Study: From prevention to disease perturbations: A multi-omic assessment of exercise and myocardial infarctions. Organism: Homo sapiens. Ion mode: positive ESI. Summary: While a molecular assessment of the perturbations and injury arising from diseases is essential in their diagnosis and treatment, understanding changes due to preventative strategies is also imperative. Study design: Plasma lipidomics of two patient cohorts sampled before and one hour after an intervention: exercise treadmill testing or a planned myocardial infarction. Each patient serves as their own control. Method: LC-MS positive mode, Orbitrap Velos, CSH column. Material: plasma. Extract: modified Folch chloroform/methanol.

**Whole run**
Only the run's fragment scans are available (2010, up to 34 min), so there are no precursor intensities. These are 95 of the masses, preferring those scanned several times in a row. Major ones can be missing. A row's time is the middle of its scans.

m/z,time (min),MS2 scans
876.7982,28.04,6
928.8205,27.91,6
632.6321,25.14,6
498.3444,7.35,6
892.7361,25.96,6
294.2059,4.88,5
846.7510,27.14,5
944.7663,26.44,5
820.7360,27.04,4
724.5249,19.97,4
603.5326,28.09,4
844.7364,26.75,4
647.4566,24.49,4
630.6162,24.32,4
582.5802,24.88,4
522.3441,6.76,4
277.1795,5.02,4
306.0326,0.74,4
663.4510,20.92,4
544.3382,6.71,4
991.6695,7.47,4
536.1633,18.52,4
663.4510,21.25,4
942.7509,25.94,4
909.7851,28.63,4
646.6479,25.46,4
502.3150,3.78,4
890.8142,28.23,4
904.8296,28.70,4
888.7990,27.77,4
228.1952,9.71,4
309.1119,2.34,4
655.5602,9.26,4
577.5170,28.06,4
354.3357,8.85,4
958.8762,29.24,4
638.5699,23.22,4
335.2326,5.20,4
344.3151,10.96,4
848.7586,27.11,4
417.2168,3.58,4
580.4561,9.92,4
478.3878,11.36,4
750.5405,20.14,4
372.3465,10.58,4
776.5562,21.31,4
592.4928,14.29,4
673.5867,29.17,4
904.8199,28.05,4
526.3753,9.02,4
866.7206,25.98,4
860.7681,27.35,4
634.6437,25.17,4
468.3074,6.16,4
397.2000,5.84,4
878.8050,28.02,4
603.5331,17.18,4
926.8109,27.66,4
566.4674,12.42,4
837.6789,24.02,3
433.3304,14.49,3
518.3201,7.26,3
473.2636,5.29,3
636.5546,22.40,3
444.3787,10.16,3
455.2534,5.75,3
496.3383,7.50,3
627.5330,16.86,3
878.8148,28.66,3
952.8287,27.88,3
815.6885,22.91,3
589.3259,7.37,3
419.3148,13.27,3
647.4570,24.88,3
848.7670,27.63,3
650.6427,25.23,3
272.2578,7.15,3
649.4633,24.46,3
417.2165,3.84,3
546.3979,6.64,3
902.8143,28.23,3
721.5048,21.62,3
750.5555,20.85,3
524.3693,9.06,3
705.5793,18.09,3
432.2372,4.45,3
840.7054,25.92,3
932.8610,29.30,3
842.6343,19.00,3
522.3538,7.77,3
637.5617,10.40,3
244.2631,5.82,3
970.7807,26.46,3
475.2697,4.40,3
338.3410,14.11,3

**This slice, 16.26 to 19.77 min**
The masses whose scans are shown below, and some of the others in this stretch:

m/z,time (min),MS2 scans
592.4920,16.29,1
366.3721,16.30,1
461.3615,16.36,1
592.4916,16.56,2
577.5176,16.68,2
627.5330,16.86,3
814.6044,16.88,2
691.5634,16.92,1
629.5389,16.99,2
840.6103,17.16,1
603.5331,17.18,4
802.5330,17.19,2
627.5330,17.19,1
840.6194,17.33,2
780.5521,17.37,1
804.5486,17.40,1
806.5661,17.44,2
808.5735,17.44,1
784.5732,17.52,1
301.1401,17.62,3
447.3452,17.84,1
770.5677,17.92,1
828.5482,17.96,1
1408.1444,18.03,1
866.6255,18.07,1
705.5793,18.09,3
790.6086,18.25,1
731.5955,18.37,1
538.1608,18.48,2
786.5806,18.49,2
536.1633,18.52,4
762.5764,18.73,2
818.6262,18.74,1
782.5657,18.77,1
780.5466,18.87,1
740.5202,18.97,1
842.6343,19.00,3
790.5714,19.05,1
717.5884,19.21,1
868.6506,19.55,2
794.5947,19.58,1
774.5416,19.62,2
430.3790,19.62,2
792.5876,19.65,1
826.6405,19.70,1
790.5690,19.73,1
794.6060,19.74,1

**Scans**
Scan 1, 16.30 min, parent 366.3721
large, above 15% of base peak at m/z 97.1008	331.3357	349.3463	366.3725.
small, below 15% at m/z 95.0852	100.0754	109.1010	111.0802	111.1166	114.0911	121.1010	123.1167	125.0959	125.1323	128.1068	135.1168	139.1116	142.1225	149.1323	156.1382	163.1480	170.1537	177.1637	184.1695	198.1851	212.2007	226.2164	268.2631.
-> Likely formula C24H47NO ([M+H]+, ion C24H48NO+). (p = 0.98). Likely class: Fatty Acyls.
Peaks: 95.0852 C7H11+; 97.1008 C7H13+; 100.0754 C5H10NO+; 109.1010 C8H13+; 111.0802 C7H11O+; 111.1166 C8H15+; 114.0911 C6H12NO+; 121.1010 C9H13+; 123.1167 C9H15+; 125.0959 C8H13O+; 125.1323 C9H17+; 128.1068 C7H14NO+; 135.1168 C10H15+; 139.1116 C9H15O+; 142.1225 C8H16NO+; 149.1323 C11H17+; 156.1382 C9H18NO+; 163.1480 C12H19+; 170.1537 C10H20NO+; 177.1637 C13H21+; 184.1695 C11H22NO+; 198.1851 C12H24NO+; 212.2007 C13H26NO+; 226.2164 C14H28NO+; 268.2631 C17H34NO+; 331.3357 C24H43+; 349.3463 C24H45O+; 366.3725 C24H48NO+ (precursor)

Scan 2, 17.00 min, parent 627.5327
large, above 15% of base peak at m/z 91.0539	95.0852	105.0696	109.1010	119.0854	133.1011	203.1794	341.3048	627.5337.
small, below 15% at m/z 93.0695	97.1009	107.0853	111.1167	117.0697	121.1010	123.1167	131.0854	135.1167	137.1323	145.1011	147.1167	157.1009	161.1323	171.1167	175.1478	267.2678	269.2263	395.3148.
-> Tentative composition C41H71O4+.
Peaks: 91.0539 C7H7+; 93.0695 C7H9+; 95.0852 C7H11+; 97.1009 C7H13+; 105.0696 C8H9+; 107.0853 C8H11+; 109.1010 C8H13+; 111.1167 C8H15+; 117.0697 C9H9+; 119.0854 C9H11+; 121.1010 C9H13+; 123.1167 C9H15+; 131.0854 C10H11+; 133.1011 C10H13+; 135.1167 C10H15+; 137.1323 C10H17+; 145.1011 C11H13+; 147.1167 C11H15+; 157.1009 C12H13+; 161.1323 C12H17+; 171.1167 C13H15+; 175.1478 C13H19+; 203.1794 C15H23+; 267.2678 C18H35O+; 269.2263 C20H29+; 341.3048 C21H41O3+; 395.3148 C24H43O4+; 627.5337 C41H71O4+ (precursor)

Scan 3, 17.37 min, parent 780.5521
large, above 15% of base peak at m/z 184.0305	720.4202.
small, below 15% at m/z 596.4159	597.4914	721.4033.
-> Tentatively the lipid PC 36:5 (C44H79NO8P, [M]+). (p = 0.63)

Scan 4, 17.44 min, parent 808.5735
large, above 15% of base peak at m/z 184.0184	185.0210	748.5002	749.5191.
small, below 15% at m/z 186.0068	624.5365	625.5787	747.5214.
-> Tentative composition C46H81NO8P+. The selected precursor is its M+2 isotope peak.

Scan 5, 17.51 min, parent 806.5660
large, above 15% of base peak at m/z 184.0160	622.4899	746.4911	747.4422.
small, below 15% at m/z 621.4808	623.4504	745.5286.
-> Tentative composition C46H81NO8P+. A better scan would help confirm this.

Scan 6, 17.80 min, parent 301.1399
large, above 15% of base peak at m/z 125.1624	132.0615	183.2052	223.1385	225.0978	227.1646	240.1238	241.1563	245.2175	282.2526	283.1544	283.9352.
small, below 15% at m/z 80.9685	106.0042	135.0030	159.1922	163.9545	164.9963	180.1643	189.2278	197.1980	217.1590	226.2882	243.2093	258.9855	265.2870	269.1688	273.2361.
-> Tentative composition C16H22NaO4+. A better scan would help confirm this.

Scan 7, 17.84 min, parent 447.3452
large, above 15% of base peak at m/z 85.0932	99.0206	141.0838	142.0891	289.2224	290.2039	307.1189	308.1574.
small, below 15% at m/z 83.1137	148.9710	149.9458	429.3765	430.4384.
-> Tentative composition C28H47O4+. A better scan would help confirm this. Much of the strong signal is not assigned to this ion.

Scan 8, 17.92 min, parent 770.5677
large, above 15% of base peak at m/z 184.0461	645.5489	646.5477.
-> Tentative composition C43H81NO8P+.

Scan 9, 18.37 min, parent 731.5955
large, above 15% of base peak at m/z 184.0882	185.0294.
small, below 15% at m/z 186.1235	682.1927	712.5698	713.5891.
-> Tentatively the lipid SM 36:2;O2 (C41H81N2O6P, [M+H]+). The selected precursor is its M+2 isotope peak. (p = 0.60)

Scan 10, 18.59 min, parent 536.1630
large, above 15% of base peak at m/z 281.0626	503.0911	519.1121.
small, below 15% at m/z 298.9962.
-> Reads as siloxane background ion. A better scan would help confirm this. (p = 0.93)

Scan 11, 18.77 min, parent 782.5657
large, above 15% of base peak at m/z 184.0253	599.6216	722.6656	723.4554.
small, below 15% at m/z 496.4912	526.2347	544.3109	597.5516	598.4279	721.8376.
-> Tentative composition C44H81NO8P+.

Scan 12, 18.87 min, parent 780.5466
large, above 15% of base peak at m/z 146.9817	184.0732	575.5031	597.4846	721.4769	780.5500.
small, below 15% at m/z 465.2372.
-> Likely formula C42H80NO8P ([M+Na]+, ion C42H80NNaO8P+). (p = 0.82). Likely class: Glycerophospholipids.
Peaks: 146.9817 C2H5NaO4P+; 575.5031 C37H67O4+; 721.4769 C39H71NaO8P+; 780.5500 C42H80NNaO8P+ (precursor)

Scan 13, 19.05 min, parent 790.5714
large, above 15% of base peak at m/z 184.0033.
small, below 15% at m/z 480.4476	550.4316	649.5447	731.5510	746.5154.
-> Tentative composition C46H81NO7P+.

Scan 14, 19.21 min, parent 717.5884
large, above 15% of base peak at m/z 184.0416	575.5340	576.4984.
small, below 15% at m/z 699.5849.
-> Tentatively the lipid SM 35:1;O2 (C40H81N2O6P, [M+H]+).

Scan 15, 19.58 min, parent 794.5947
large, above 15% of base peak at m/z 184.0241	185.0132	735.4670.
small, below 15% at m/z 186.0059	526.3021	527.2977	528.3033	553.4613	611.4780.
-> Tentative composition C46H83NO7P+. The selected precursor is its M+2 isotope peak.

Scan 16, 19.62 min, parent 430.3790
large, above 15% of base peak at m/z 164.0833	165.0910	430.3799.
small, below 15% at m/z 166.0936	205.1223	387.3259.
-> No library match. Candidate ion formulas, none certain: C25H53NO2P+, score 0.14.

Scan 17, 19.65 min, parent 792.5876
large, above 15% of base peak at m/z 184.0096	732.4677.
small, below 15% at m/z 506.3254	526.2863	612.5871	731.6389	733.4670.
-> Tentative composition C46H83NO7P+. Much of the strong signal is not assigned to this ion.

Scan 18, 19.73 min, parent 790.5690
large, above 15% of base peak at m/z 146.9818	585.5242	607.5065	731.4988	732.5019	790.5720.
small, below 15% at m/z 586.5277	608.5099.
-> Likely formula C44H82NO7P ([M+Na]+, ion C44H82NNaO7P+). (p = 0.74). Likely class: Glycerophospholipids.
Peaks: 146.9818 C2H5NaO4P+; 585.5242 C39H69O3+; 731.4988 C41H73NaO7P+; 790.5720 C44H82NNaO7P+ (precursor)

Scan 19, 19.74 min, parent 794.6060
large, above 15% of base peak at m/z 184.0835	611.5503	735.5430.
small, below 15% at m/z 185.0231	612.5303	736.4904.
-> Tentative composition C46H85NO7P+. A better scan would help confirm this. Much of the strong signal is not assigned to this ion.

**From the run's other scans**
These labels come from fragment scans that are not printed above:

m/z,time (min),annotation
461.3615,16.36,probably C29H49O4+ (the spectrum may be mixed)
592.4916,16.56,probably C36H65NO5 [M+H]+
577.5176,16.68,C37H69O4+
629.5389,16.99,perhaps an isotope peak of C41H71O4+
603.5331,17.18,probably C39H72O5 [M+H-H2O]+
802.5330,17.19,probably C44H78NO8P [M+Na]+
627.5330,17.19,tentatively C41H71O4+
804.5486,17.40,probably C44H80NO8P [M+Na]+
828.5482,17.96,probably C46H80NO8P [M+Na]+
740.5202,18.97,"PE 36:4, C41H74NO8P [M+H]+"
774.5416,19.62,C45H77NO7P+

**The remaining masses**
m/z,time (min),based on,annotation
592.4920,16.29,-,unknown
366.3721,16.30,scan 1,probably C24H47NO [M+H]+
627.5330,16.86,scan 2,tentatively C41H71O4+
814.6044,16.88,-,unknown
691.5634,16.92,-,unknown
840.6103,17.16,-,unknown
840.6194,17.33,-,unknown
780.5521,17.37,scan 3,"tentatively PC 36:5, C44H79NO8P [M]+"
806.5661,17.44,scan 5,tentatively C46H81NO8P+
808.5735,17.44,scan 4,perhaps an isotope peak of C46H81NO8P+
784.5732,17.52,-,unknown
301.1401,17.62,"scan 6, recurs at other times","tentatively C16H22NaO4+ (perhaps background, or a peak's tail)"
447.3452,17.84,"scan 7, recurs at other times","tentatively C28H47O4+ (the spectrum may be mixed) (perhaps background, or a peak's tail)"
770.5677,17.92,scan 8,tentatively C43H81NO8P+
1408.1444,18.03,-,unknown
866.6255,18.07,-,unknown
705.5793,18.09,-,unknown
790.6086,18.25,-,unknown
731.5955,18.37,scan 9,perhaps an isotope peak of C41H82N2O6P+
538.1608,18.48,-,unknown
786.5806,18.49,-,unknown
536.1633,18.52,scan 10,probably a siloxane background ion
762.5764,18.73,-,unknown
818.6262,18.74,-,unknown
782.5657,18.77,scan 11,tentatively C44H81NO8P+
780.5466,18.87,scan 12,probably C42H80NO8P [M+Na]+
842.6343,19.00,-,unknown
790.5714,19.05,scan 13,tentatively C46H81NO7P+
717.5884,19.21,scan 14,"tentatively SM 35:1;O2, C40H81N2O6P [M+H]+"
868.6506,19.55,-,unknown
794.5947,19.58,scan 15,perhaps an isotope peak of C46H83NO7P+
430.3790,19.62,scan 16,unknown
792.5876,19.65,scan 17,tentatively C46H83NO7P+ (the spectrum may be mixed)
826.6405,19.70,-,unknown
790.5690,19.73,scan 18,probably C44H82NO7P [M+Na]+
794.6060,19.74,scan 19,tentatively C46H85NO7P+ (the spectrum may be mixed)